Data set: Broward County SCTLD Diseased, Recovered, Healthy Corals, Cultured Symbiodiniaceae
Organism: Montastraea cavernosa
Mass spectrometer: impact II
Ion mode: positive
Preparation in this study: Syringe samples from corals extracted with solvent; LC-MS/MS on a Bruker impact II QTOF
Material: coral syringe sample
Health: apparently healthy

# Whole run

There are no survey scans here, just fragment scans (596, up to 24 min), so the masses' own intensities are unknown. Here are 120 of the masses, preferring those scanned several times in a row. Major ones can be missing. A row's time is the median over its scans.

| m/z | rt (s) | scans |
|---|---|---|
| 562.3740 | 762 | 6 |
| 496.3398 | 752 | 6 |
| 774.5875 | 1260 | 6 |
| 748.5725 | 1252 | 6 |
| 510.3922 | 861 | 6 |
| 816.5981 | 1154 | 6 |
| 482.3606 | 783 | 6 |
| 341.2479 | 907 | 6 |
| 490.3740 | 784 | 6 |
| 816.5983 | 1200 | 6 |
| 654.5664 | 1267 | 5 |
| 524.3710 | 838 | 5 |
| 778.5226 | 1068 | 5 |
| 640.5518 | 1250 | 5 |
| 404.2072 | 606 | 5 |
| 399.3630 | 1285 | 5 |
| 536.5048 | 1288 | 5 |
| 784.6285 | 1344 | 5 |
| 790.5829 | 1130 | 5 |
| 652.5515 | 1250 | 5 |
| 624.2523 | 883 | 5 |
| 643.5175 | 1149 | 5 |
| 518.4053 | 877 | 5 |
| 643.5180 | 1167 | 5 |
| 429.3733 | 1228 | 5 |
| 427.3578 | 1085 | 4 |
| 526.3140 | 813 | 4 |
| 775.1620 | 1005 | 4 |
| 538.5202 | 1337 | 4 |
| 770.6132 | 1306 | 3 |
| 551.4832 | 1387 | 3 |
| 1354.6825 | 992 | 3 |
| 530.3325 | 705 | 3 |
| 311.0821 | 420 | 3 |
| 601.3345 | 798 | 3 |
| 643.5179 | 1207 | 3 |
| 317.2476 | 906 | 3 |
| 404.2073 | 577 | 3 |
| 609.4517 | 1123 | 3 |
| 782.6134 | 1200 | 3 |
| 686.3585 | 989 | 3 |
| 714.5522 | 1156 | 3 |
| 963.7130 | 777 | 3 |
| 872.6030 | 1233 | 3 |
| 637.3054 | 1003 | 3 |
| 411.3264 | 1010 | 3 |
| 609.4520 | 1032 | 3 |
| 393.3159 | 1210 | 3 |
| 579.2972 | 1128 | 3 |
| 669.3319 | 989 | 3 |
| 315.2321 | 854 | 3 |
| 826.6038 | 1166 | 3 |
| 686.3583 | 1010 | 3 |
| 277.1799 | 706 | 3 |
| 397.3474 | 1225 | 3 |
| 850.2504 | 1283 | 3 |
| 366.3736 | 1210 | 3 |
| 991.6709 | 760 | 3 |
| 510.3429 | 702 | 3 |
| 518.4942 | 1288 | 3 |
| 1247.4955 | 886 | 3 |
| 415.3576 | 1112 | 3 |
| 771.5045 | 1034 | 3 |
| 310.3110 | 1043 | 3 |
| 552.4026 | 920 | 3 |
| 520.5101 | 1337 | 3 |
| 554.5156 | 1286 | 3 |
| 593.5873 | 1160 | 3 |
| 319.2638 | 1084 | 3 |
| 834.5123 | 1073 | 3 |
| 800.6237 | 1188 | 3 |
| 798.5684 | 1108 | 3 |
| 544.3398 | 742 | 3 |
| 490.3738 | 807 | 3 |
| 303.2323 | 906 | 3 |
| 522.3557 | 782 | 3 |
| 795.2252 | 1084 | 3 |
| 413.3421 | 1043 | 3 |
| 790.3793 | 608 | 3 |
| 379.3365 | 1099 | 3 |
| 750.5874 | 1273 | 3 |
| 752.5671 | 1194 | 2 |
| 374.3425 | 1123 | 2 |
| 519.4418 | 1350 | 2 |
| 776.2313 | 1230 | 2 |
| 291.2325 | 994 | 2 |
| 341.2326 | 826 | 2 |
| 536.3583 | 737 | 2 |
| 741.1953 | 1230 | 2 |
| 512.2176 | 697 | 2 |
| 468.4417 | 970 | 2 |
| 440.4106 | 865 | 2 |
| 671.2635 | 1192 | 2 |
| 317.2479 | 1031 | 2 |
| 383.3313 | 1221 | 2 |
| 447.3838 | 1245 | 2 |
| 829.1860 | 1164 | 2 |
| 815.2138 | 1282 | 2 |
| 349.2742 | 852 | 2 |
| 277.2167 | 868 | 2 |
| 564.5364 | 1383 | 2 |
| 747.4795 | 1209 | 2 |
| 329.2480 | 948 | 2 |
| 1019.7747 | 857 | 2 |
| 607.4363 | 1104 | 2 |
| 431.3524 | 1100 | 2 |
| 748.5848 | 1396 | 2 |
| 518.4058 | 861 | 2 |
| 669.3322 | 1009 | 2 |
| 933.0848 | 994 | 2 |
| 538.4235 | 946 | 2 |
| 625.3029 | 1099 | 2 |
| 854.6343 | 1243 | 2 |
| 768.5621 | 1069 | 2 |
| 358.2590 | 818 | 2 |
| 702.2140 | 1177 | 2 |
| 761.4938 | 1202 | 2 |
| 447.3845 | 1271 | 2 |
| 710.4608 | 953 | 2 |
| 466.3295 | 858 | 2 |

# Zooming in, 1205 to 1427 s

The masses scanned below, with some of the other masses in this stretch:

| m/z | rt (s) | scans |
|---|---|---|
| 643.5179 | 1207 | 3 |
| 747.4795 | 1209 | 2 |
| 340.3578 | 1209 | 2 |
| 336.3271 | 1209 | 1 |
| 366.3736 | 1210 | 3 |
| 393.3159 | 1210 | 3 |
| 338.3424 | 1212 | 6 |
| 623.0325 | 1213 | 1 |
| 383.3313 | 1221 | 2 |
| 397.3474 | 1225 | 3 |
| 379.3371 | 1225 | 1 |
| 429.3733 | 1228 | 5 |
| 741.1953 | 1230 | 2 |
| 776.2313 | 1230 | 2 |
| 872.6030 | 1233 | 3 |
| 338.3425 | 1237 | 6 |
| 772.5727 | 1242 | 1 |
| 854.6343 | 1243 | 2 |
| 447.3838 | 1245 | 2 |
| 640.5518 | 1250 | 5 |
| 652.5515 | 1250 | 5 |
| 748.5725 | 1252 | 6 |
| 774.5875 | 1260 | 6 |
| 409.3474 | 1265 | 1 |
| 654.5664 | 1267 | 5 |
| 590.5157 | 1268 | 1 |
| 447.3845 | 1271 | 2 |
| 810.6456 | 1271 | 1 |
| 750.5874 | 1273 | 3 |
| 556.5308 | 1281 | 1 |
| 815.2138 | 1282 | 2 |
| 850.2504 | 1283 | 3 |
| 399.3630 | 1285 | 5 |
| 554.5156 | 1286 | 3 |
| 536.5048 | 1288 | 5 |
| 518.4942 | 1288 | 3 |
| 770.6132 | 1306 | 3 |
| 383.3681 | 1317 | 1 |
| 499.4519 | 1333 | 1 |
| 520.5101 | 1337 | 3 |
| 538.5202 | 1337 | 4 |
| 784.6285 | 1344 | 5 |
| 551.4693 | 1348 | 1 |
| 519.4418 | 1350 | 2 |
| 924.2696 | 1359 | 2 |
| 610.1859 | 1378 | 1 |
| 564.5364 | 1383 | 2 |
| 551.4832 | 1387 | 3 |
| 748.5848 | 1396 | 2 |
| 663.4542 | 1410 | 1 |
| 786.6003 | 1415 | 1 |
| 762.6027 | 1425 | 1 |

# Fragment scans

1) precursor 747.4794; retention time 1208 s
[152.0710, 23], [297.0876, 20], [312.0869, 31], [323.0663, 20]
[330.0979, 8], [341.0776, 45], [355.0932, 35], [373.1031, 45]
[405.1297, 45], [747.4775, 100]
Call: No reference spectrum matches. Candidate ion formulas, none certain: C41H67N2O10+ 0.26. Small ions: 152.0710 C8H10NO2+.

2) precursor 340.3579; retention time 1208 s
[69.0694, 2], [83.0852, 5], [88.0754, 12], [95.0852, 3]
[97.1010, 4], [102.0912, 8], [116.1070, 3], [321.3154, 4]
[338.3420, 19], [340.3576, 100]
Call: The ion is C22H46NO+. Estimated probability 1.00. Likely class: Fatty Acyls.
Assigned peaks: 69.0694 C5H9+ | 83.0852 C6H11+ | 88.0754 C4H10NO+ | 95.0852 C7H11+ | 97.1010 C7H13+ | 102.0912 C5H12NO+ | 116.1070 C6H14NO+ | 340.3576 C22H46NO+ (precursor)

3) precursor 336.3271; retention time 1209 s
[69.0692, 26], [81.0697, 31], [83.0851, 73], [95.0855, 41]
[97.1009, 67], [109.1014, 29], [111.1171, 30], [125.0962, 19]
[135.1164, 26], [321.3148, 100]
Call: Best ion formula, uncertain: C22H42NO+. Estimated probability 0.90.
Assigned peaks: 69.0692 C5H9+ | 81.0697 C6H9+ | 83.0851 C6H11+ | 95.0855 C7H11+ | 97.1009 C7H13+ | 109.1014 C8H13+ | 111.1171 C8H15+ | 125.0962 C8H13O+ | 135.1164 C10H15+

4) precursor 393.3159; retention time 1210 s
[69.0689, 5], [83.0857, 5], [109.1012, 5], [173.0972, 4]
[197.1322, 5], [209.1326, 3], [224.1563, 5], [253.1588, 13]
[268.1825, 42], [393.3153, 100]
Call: The ion is C28H41O+. Estimated probability 0.95.
Assigned peaks: 69.0689 C5H9+ | 83.0857 C6H11+ | 109.1012 C8H13+ | 197.1322 C15H17+ | 209.1326 C16H17+ | 224.1563 C17H20+• | 253.1588 C18H21O+ | 268.1825 C19H24O+• | 393.3153 C28H41O+ (precursor)

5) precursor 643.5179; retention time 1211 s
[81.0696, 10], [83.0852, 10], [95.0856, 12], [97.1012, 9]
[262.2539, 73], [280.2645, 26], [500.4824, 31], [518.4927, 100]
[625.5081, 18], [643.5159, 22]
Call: [M+H]+ of C36H71N2O5P; a weak lead is CCCCCCCCCC=CCCC=CC(O)C(COP(=O)(O)CCN)NC(=O)CCCCCCCCCCCCCCC or something close to it. Estimated probability 0.58.
Assigned peaks: 81.0696 C6H9+ | 83.0852 C6H11+ | 95.0856 C7H11+ | 97.1012 C7H13+ | 500.4824 C34H62NO+ | 518.4927 C34H64NO2+ | 625.5081 C36H70N2O4P+ (loss of H2O) | 643.5159 C36H72N2O5P+ (precursor)

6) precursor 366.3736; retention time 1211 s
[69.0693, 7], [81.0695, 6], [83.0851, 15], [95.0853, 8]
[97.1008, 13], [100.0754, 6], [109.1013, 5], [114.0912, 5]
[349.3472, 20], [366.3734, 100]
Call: Ion C24H48NO+, likely [M+H]+ of C24H47NO; structure open. Estimated probability 0.91.
Assigned peaks: 69.0693 C5H9+ | 81.0695 C6H9+ | 83.0851 C6H11+ | 95.0853 C7H11+ | 97.1008 C7H13+ | 100.0754 C5H10NO+ | 109.1013 C8H13+ | 114.0912 C6H12NO+ | 349.3472 C24H45O+ (loss of NH3) | 366.3734 C24H48NO+ (precursor)

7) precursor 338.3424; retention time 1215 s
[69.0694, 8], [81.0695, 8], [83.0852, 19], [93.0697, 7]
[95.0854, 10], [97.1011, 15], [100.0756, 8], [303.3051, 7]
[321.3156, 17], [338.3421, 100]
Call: C22H43NO, [M+H]+: FA 22:1 amide or an isomer (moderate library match). The chain is known only by its carbons and double bonds.
Assigned peaks: 69.0694 C5H9+ | 81.0695 C6H9+ | 83.0852 C6H11+ | 93.0697 C7H9+ | 95.0854 C7H11+ | 97.1011 C7H13+ | 100.0756 C5H10NO+ | 303.3051 C22H39+ (loss of H2O + NH3) | 321.3156 C22H41O+ (loss of NH3) | 338.3421 C22H44NO+ (precursor)

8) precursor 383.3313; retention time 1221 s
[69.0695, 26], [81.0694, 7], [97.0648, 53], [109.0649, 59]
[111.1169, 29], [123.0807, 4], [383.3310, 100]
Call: The ion is C27H43O+. Estimated probability 1.00.
Assigned peaks: 69.0695 C5H9+ | 81.0694 C6H9+ | 97.0648 C6H9O+ | 109.0649 C7H9O+ | 111.1169 C8H15+ | 123.0807 C8H11O+ | 383.3310 C27H43O+ (precursor)

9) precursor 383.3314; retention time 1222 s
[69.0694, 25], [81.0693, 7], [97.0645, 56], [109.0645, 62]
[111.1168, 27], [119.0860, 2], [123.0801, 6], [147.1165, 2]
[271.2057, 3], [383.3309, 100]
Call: The ion is C27H43O+. Estimated probability 1.00.
Assigned peaks: 69.0694 C5H9+ | 81.0693 C6H9+ | 97.0645 C6H9O+ | 109.0645 C7H9O+ | 111.1168 C8H15+ | 123.0801 C8H11O+ | 271.2057 C19H27O+ | 383.3309 C27H43O+ (precursor)

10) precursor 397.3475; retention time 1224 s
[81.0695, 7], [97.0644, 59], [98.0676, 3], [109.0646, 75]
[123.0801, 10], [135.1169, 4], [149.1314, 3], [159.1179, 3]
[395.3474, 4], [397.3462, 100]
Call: The ion is C28H45O+. Estimated probability 1.00. Likely class: Steroids and steroid derivatives.
Assigned peaks: 81.0695 C6H9+ | 97.0644 C6H9O+ | 109.0646 C7H9O+ | 123.0801 C8H11O+ | 135.1169 C10H15+ | 149.1314 C11H17+ | 397.3462 C28H45O+ (precursor)

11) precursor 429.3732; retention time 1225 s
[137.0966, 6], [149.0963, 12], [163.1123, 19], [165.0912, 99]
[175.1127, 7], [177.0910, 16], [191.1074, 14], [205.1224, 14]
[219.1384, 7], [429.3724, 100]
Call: The ion is C29H49O2+. Estimated probability 0.98.
Assigned peaks: 137.0966 C9H13O+ | 149.0963 C10H13O+ | 163.1123 C11H15O+ | 165.0912 C10H13O2+ | 177.0910 C11H13O2+ | 205.1224 C13H17O2+ | 219.1384 C14H19O2+ | 429.3724 C29H49O2+ (precursor)
Chance of each structure for C29H48O2 [M+H]+: Cc1c(C)c2c(c(C)c1O)CCC(C)(C=CCC(C)CCCC(C)CCCC(C)C)O2 0.26 | none of these 0.74

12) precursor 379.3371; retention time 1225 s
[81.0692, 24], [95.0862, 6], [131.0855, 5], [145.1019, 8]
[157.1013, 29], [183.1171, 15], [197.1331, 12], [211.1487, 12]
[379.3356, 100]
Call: The ion is C28H43+. Estimated probability 0.97.
Assigned peaks: 81.0692 C6H9+ | 95.0862 C7H11+ | 131.0855 C10H11+ | 145.1019 C11H13+ | 157.1013 C12H13+ | 183.1171 C14H15+ | 197.1331 C15H17+ | 211.1487 C16H19+ | 379.3356 C28H43+ (precursor)
Chance of each structure: Cc1c2c(cc3c1CCC1(C)C3CCC1C(C)CCC(C)C(C)C)CCC=C2 as [M+H]+ 0.07 | C=C1C(=CC=C2CCCC3(C)C2CCC3C(C)CCC(C)C(C)C)CC(O)CC1O as [M+H-2H2O]+ 0.05 | Cc1c2c(cc3c1CCC1(C)C3CCC1C(C)CCC(C)C(C)C)CC(O)CC2 as [M+H-H2O]+ 0.04 | none of these 0.84

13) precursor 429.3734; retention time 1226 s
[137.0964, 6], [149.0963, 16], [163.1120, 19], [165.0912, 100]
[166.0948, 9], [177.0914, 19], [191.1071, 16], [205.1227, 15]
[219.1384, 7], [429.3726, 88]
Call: The ion is C29H49O2+. Estimated probability 0.96. Likely class: Prenol lipids.
Assigned peaks: 137.0964 C9H13O+ | 149.0963 C10H13O+ | 163.1120 C11H15O+ | 165.0912 C10H13O2+ | 177.0914 C11H13O2+ | 191.1071 C12H15O2+ | 205.1227 C13H17O2+ | 219.1384 C14H19O2+ | 429.3726 C29H49O2+ (precursor)

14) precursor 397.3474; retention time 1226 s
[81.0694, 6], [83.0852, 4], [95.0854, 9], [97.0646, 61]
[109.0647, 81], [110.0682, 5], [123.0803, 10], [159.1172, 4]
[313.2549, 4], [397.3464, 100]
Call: Ion C28H45O+, likely [M+H]+ of C28H44O; structure open. Estimated probability 0.96.
Assigned peaks: 81.0694 C6H9+ | 83.0852 C6H11+ | 95.0854 C7H11+ | 97.0646 C6H9O+ | 109.0647 C7H9O+ | 123.0803 C8H11O+ | 159.1172 C12H15+ | 397.3464 C28H45O+ (precursor)

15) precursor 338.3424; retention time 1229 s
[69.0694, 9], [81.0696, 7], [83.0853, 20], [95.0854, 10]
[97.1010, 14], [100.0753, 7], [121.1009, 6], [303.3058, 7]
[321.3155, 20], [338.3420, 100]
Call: [M+H]+ of C22H43NO. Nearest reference: FA 22:1 amide; the fit is partial.
Assigned peaks: 69.0694 C5H9+ | 81.0696 C6H9+ | 83.0853 C6H11+ | 95.0854 C7H11+ | 97.1010 C7H13+ | 100.0753 C5H10NO+ | 121.1009 C9H13+ | 321.3155 C22H41O+ (loss of NH3) | 338.3420 C22H44NO+ (precursor)

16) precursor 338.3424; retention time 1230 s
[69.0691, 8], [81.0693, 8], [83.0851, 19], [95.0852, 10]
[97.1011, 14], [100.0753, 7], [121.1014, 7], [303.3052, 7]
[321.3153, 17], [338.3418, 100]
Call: Level 3: C22H43NO | [M+H]+ | FA 22:1 amide or isomer.
Assigned peaks: 69.0691 C5H9+ | 81.0693 C6H9+ | 83.0851 C6H11+ | 95.0852 C7H11+ | 97.1011 C7H13+ | 100.0753 C5H10NO+ | 121.1014 C9H13+ | 303.3052 C22H39+ (loss of H2O + NH3) | 321.3153 C22H41O+ (loss of NH3) | 338.3418 C22H44NO+ (precursor)

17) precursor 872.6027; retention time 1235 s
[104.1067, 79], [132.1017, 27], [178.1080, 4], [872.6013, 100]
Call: Best ion formula, uncertain: C54H82NO8+.
Assigned peaks: 104.1067 C5H14NO+ | 132.1017 C6H14NO2+ | 178.1080 C7H16NO4+ | 872.6013 C54H82NO8+ (precursor)

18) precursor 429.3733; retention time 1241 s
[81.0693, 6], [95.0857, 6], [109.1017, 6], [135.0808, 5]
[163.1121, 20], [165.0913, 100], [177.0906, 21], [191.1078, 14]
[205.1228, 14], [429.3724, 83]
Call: The ion is C29H49O2+. Estimated probability 0.98.
Assigned peaks: 81.0693 C6H9+ | 95.0857 C7H11+ | 109.1017 C8H13+ | 135.0808 C9H11O+ | 163.1121 C11H15O+ | 165.0913 C10H13O2+ | 177.0906 C11H13O2+ | 205.1228 C13H17O2+ | 429.3724 C29H49O2+ (precursor)

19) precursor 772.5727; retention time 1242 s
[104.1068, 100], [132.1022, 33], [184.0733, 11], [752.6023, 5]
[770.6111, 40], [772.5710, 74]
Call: Best ion formula, uncertain: C46H78NO8+.
Assigned peaks: 104.1068 C5H14NO+ | 132.1022 C6H14NO2+ | 772.5710 C46H78NO8+ (precursor)

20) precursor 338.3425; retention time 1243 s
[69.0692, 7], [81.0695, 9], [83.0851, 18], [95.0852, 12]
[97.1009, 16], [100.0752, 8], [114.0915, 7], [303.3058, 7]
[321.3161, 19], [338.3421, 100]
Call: [M+H]+ of C22H43NO. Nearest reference: FA 22:1 amide; the fit is partial.
Assigned peaks: 69.0692 C5H9+ | 81.0695 C6H9+ | 83.0851 C6H11+ | 95.0852 C7H11+ | 97.1009 C7H13+ | 100.0752 C5H10NO+ | 114.0915 C6H12NO+ | 321.3161 C22H41O+ (loss of NH3) | 338.3421 C22H44NO+ (precursor)

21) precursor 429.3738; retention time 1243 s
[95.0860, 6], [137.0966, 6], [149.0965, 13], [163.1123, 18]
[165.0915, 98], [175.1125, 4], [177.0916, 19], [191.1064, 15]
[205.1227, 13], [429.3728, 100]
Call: The ion is C29H49O2+. Estimated probability 0.99.
Assigned peaks: 95.0860 C7H11+ | 137.0966 C9H13O+ | 149.0965 C10H13O+ | 163.1123 C11H15O+ | 165.0915 C10H13O2+ | 177.0916 C11H13O2+ | 191.1064 C12H15O2+ | 205.1227 C13H17O2+ | 429.3728 C29H49O2+ (precursor)
Chance of each structure: Cc1c(C)c2c(c(C)c1O)C=CC(C)(CCCC(C)CCCC(C)CCCC(C)C)O2 as [M+H]+ 0.12 | Tocopherylquinone, CC1=C(C)C(=O)C(CCC(C)(O)CCCC(C)CCCC(C)CCCC(C)C)=C(C)C1=O as [M+H-H2O]+ 0.09 | Cc1c(C)c2c(c(C)c1O)CCC(C)(CCCC(C)CCCC(C)CCCC(C)(C)O)O2 as [M+H-H2O]+ 0.04 | 13-hydroxy-alpha-tocopherol, Cc1c(C)c2c(c(C)c1O)CCC(C)(CCCC(C)CCCC(C)CCCC(C)CO)O2 as [M+H-H2O]+ 0.03 | none of these 0.72

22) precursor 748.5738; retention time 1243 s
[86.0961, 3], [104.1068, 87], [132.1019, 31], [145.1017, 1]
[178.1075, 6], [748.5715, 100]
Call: Best ion formula, uncertain: C44H78NO8+.
Assigned peaks: 104.1068 C5H14NO+ | 132.1019 C6H14NO2+ | 178.1075 C7H16NO4+ | 748.5715 C44H78NO8+ (precursor)

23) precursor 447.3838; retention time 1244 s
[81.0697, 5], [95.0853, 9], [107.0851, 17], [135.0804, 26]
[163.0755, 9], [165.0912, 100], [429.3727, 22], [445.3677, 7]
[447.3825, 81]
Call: The ion is C29H51O3+. Estimated probability 1.00.
Assigned peaks: 81.0697 C6H9+ | 95.0853 C7H11+ | 107.0851 C8H11+ | 135.0804 C9H11O+ | 163.0755 C10H11O2+ | 165.0912 C10H13O2+ | 429.3727 C29H49O2+ (loss of H2O) | 447.3825 C29H51O3+ (precursor)

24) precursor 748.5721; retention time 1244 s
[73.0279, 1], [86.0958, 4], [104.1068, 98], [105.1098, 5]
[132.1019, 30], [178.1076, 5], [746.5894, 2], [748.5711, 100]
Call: Best ion formula, uncertain: C44H78NO8+.
Assigned peaks: 104.1068 C5H14NO+ | 132.1019 C6H14NO2+ | 178.1076 C7H16NO4+ | 748.5711 C44H78NO8+ (precursor)

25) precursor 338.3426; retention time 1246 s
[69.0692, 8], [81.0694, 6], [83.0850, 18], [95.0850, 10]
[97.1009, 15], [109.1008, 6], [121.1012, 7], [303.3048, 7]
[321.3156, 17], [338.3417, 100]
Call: C22H43NO, [M+H]+: FA 22:1 amide or an isomer (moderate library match).
Assigned peaks: 69.0692 C5H9+ | 81.0694 C6H9+ | 83.0850 C6H11+ | 95.0850 C7H11+ | 97.1009 C7H13+ | 109.1008 C8H13+ | 121.1012 C9H13+ | 303.3048 C22H39+ (loss of H2O + NH3) | 321.3156 C22H41O+ (loss of NH3) | 338.3417 C22H44NO+ (precursor)

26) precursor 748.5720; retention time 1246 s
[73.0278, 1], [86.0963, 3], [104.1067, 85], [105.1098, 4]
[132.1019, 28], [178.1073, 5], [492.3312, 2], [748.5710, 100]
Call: Best ion formula, uncertain: C44H78NO8+.
Assigned peaks: 104.1067 C5H14NO+ | 132.1019 C6H14NO2+ | 178.1073 C7H16NO4+ | 748.5710 C44H78NO8+ (precursor)

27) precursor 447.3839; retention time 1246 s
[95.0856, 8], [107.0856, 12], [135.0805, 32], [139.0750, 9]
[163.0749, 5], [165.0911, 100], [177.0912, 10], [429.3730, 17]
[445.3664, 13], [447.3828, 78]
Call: The ion is C29H51O3+. Estimated probability 1.00. Likely class: Prenol lipids.
Assigned peaks: 95.0856 C7H11+ | 107.0856 C8H11+ | 135.0805 C9H11O+ | 139.0750 C8H11O2+ | 163.0749 C10H11O2+ | 165.0911 C10H13O2+ | 177.0912 C11H13O2+ | 429.3730 C29H49O2+ (loss of H2O) | 447.3828 C29H51O3+ (precursor)

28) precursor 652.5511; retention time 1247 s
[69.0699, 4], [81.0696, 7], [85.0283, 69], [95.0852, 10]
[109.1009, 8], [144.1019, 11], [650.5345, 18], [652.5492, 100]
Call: Best ion formula, uncertain: C39H74NO6+. Estimated probability 0.81.
Assigned peaks: 69.0699 C5H9+ | 81.0696 C6H9+ | 85.0283 C4H5O2+ | 95.0852 C7H11+ | 109.1009 C8H13+ | 144.1019 C7H14NO2+ | 652.5492 C39H74NO6+ (precursor)

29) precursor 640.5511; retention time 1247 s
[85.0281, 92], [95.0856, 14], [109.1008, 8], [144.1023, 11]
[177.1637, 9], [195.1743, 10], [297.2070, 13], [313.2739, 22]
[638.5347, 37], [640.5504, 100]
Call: Level 4: C38H74NO6+.
Assigned peaks: 85.0281 C4H5O2+ | 95.0856 C7H11+ | 109.1008 C8H13+ | 177.1637 C13H21+ | 195.1743 C13H23O+ | 297.2070 C20H27NO+• | 313.2739 C19H37O3+ | 640.5504 C38H74NO6+ (precursor)

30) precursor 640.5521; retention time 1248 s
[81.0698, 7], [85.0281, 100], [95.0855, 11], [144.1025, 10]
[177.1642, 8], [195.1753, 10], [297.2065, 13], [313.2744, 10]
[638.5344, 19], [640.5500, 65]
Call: Precursor ion composition C38H74NO6+; no structure assigned.
Assigned peaks: 81.0698 C6H9+ | 85.0281 C4H5O2+ | 95.0855 C7H11+ | 177.1642 C13H21+ | 297.2065 C17H29O4+ | 313.2744 C19H37O3+ | 640.5500 C38H74NO6+ (precursor)

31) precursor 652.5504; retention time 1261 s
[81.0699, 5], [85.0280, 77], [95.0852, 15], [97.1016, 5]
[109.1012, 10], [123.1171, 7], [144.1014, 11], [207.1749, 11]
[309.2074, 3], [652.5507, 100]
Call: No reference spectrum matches. Candidate ion formulas, none certain: C39H74NO6+ 0.82. Under C39H74NO6+: fragments: 207.1749 C14H23O+, 123.1171 C9H15+, 109.1012 C8H13+, 97.1016 C7H13+, 95.0852 C7H11+, 85.0280 C4H5O2+, 81.0699 C6H9+.

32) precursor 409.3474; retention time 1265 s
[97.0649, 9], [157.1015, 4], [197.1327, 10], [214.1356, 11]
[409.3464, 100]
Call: Best ion formula, uncertain: C29H45O+. This scan alone may not settle the call. Estimated probability 0.78.
Assigned peaks: 97.0649 C6H9O+ | 157.1015 C12H13+ | 197.1327 C15H17+ | 214.1356 C15H18O+• | 409.3464 C29H45O+ (precursor)
Chance of each structure: CCC(CCC(C)C1CCC2=C3C=CC4=CC(=O)CCC4(C)C3CCC21C)C(C)C as [M+H]+ 0.08 | CCC(CCC(C)C1CCC2C1(C)CCC1C23C=CC2(CC(O)CCC12C)OO3)C(C)C as [M+H-2H2O]+ 0.05 | CCC(CCC(C)C1CCC2C3=C(CCC21C)C1(C)CCC(=O)C=C1C=C3)C(C)C as [M+H]+ 0.05 | none of these 0.82

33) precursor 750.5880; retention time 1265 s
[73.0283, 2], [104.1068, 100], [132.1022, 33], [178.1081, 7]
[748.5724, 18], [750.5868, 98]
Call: Ion C44H80NO8+, likely [M+H]+ of C44H79NO8; structure open. Estimated probability 0.84. Likely class: Glycerolipids.
Assigned peaks: 104.1068 C5H14NO+ | 132.1022 C6H14NO2+ | 750.5868 C44H80NO8+ (precursor)

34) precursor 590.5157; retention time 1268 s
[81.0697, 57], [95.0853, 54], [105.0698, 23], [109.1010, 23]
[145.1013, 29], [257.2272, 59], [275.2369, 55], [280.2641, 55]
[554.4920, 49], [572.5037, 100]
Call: Tentatively the lipid Cer 37:4;O3 (C37H67NO4, [M+H]+). Estimated probability 0.72.
Assigned peaks: 81.0697 C6H9+ | 95.0853 C7H11+ | 105.0698 C8H9+ | 109.1010 C8H13+ | 145.1013 C11H13+ | 275.2369 C19H31O+ | 280.2641 C18H34NO+ | 554.4920 C37H64NO2+ (loss of 2 H2O) | 572.5037 C37H66NO3+ (loss of H2O)

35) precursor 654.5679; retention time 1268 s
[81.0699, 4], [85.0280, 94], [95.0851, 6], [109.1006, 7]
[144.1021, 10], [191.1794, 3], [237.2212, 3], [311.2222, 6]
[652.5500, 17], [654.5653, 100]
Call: Level 4: C39H76NO6+.
Assigned peaks: 85.0280 C4H5O2+ | 95.0851 C7H11+ | 109.1006 C8H13+ | 311.2222 C18H31O4+ | 654.5653 C39H76NO6+ (precursor)

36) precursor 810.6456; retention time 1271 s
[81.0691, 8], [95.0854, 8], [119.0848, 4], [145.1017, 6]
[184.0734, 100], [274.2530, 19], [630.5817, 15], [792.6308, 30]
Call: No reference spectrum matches. No formula scored well. Precursor loses H2O to 792.6308, C6H12O6 to 630.5817. Small ions: 95.0854 C7H11+, 81.0691 C6H9+.

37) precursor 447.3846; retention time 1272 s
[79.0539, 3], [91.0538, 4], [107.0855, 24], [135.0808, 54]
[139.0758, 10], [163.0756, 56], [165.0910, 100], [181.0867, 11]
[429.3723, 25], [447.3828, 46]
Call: The ion is C29H51O3+. Estimated probability 1.00.
Assigned peaks: 91.0538 C7H7+ | 107.0855 C8H11+ | 135.0808 C9H11O+ | 139.0758 C8H11O2+ | 163.0756 C10H11O2+ | 165.0910 C10H13O2+ | 429.3723 C29H49O2+ (loss of H2O) | 447.3828 C29H51O3+ (precursor)

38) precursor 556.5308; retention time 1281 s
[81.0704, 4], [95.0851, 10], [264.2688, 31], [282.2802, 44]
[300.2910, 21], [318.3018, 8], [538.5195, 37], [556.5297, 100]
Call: The ion is C34H70NO4+. Estimated probability 1.00.
Assigned peaks: 81.0704 C6H9+ | 95.0851 C7H11+ | 264.2688 C18H34N+ | 538.5195 C34H68NO3+ (loss of H2O) | 556.5297 C34H70NO4+ (precursor)

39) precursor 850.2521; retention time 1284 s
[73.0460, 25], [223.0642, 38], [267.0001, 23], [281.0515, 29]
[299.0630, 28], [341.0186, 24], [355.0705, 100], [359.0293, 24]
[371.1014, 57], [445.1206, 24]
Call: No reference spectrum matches. No formula scored well.

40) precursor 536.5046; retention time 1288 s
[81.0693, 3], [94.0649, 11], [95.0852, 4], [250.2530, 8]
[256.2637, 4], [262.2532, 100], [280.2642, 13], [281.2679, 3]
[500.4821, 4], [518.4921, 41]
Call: The ion is C34H66NO3+. Estimated probability 1.00.
Assigned peaks: 94.0649 C6H8N+ | 250.2530 C17H32N+ | 262.2532 C18H32N+ | 280.2642 C18H34NO+ | 500.4821 C34H62NO+ (loss of 2 H2O) | 518.4921 C34H64NO2+ (loss of H2O)

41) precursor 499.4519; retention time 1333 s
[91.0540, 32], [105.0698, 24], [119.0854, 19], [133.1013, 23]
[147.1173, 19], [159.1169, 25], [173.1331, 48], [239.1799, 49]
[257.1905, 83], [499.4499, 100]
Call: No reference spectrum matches. No formula scored well. Small ions: 159.1169 C12H15+, 147.1173 C11H15+, 133.1013 C10H13+, 119.0854 C9H11+, 105.0698 C8H9+, 91.0540 C7H7+.

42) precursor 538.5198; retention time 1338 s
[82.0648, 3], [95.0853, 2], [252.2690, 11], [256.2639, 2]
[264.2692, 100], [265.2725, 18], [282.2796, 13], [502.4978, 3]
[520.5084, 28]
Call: Lipid: Cer 18:1;O2/16:0 (C34H67NO3, [M+H]+).
Assigned peaks: 252.2690 C17H34N+ | 264.2692 C18H34N+ | 282.2796 C18H36NO+ | 520.5084 C34H66NO2+ (loss of H2O)

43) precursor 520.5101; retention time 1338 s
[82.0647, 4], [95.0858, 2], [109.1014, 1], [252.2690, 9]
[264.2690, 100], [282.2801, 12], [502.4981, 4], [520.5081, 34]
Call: Comes out with scan 42, and the two masses fit one molecule, C34H67NO3, as [M+H]+ there and [M+H-H2O]+ here. So this ion is probably C34H66NO2+.
Assigned peaks: 252.2690 C17H34N+ | 264.2690 C18H34N+ | 520.5081 C34H66NO2+ (precursor)

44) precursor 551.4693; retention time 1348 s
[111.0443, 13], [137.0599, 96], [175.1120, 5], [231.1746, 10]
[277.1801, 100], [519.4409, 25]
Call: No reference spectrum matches. Candidate ion formulas, none certain: C34H63O5+ 0.48. Precursor loses CH4O to 519.4409. Small ions: 137.0599 C8H9O2+, 111.0443 C6H7O2+.

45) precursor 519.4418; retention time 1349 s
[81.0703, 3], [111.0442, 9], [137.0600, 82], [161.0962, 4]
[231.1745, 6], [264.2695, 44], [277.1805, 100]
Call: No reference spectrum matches. No formula scored well. Small ions: 137.0600 C8H9O2+, 111.0442 C6H7O2+.

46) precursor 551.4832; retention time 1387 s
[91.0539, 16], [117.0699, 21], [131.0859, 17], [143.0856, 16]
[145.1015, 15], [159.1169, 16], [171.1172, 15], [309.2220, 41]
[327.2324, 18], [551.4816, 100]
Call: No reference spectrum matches. Candidate ion formulas, none certain: C38H63O2+ 0.89. Under C38H63O2+: fragment formulas: 327.2324 C22H31O2+, 309.2220 C22H29O+, 171.1172 C13H15+, 159.1169 C12H15+, 145.1015 C11H13+, 143.0856 C11H11+, 131.0859 C10H11+, 117.0699 C9H9+, 91.0539 C7H7+.

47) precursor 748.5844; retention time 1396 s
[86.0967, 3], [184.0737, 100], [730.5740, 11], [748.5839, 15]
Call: Lipid PC 33:0 (C41H82NO8P, [M+H]+); chains and positions are not fixed. Estimated probability 0.95.
Assigned peaks: 184.0737 C5H15NO4P+ | 730.5740 C41H81NO7P+ (loss of H2O) | 748.5839 C41H83NO8P+ (precursor)

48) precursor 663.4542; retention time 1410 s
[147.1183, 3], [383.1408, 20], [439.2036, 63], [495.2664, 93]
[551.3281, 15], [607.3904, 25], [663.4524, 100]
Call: [M+H]+ of Tris(2,4-di-tert-butylphenyl)phosphate (C42H63O4P); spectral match. CC(C)(C)c1ccc(OP(=O)(Oc2ccc(C(C)(C)C)cc2C(C)(C)C)Oc2ccc(C(C)(C)C)cc2C(C)(C)C)c(C(C)(C)C)c1.
Assigned peaks: 383.1408 C22H24O4P+ | 439.2036 C26H32O4P+ | 495.2664 C30H40O4P+ | 551.3281 C34H48O4P+ | 607.3904 C38H56O4P+ (loss of C4H8) | 663.4524 C42H64O4P+ (precursor)

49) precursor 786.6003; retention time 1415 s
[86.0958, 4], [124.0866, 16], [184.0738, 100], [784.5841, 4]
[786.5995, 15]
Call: The ion is C44H85NO8P+. Estimated probability 1.00. Likely class: Glycerophospholipids.
Assigned peaks: 184.0738 C5H15NO4P+ | 786.5995 C44H85NO8P+ (precursor)

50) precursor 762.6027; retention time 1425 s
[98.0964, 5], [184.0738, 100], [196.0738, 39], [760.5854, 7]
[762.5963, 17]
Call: Likely the lipid PC 34:0 (C42H84NO8P, [M+H]+). Estimated probability 0.82.
Assigned peaks: 98.0964 C6H12N+ | 184.0738 C5H15NO4P+ | 196.0738 C6H15NO4P+ | 762.5963 C42H85NO8P+ (precursor)

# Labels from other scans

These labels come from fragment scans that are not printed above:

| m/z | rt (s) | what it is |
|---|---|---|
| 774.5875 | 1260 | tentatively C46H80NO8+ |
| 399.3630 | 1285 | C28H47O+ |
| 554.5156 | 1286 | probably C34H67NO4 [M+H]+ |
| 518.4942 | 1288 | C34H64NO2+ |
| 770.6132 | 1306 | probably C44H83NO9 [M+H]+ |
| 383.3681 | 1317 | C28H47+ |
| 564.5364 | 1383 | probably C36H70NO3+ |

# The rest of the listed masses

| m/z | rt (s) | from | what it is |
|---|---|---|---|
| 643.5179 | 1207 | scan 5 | tentatively CCCCCCCCCC=CCCC=CC(O)C(COP(=O)(O)CCN)NC(=O)CCCCCCCCCCCCCCC or an isomer, C36H71N2O5P [M+H]+ |
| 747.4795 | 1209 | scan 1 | no label |
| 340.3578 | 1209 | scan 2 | C22H46NO+ |
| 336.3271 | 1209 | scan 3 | tentatively C22H42NO+ |
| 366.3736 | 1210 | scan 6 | probably C24H47NO [M+H]+ |
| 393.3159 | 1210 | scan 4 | C28H41O+ |
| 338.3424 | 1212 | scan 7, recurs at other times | tentatively FA 22:1 amide or an isomer, C22H43NO [M+H]+, usually a lab contaminant (perhaps background, or a peak's tail) |
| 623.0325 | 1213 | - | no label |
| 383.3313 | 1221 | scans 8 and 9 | C27H43O+ |
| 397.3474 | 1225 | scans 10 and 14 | probably C28H44O [M+H]+ |
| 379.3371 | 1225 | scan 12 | C28H43+ |
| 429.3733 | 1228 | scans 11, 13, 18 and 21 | C29H49O2+ |
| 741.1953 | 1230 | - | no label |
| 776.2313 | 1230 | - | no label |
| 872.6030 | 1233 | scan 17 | tentatively C54H82NO8+ |
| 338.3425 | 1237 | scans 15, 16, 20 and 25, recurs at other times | tentatively FA 22:1 amide or an isomer, C22H43NO [M+H]+, usually a lab contaminant (perhaps background, or a peak's tail) |
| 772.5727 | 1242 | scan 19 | tentatively C46H78NO8+ |
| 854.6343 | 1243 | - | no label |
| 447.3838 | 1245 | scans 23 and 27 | C29H51O3+ |
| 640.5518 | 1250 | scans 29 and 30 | C38H74NO6+ |
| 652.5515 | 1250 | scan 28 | tentatively C39H74NO6+ |
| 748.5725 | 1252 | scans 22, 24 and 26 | tentatively C44H78NO8+ |
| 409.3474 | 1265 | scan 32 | tentatively C29H45O+ |
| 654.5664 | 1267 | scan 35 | C39H76NO6+ |
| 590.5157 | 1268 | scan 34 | tentatively Cer 37:4;O3, C37H67NO4 [M+H]+ |
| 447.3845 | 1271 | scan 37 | C29H51O3+ |
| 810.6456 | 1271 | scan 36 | no label |
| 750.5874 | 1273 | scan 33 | probably C44H79NO8 [M+H]+ |
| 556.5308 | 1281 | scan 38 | C34H70NO4+ |
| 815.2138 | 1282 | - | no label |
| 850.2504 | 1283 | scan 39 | no label |
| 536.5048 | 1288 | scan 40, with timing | probably [M+H-H2O]+ of the molecule that gives 554.5156 (C34H67NO4) |
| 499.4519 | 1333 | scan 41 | no label |
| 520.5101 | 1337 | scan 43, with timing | probably [M+H-H2O]+ of the molecule that gives 538.5202 (Cer 18:1;O2/16:0) |
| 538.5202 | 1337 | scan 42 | Cer 18:1;O2/16:0, C34H67NO3 [M+H]+ |
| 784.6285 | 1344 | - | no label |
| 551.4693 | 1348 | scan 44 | no label |
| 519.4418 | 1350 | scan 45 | no label |
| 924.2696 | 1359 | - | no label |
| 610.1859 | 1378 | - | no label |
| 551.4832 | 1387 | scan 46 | no label |
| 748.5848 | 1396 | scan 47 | PC 33:0, C41H82NO8P [M+H]+ |
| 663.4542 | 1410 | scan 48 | putatively Tris(2,4-di-tert-butylphenyl)phosphate, C42H63O4P [M+H]+, usually a lab contaminant |
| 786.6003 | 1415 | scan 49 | C44H85NO8P+ |
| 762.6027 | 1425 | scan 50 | likely PC 34:0, C42H84NO8P [M+H]+ |

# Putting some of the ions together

- At 1286 s, 2 masses probably come from one molecule, C34H67NO4: 554.5156 [M+H]+ and 536.5048 [M+H-H2O]+.
- At 1337 s, 2 masses probably come from one molecule, Cer 18:1;O2/16:0 (C34H67NO3): 538.5202 [M+H]+ and 520.5101 [M+H-H2O]+.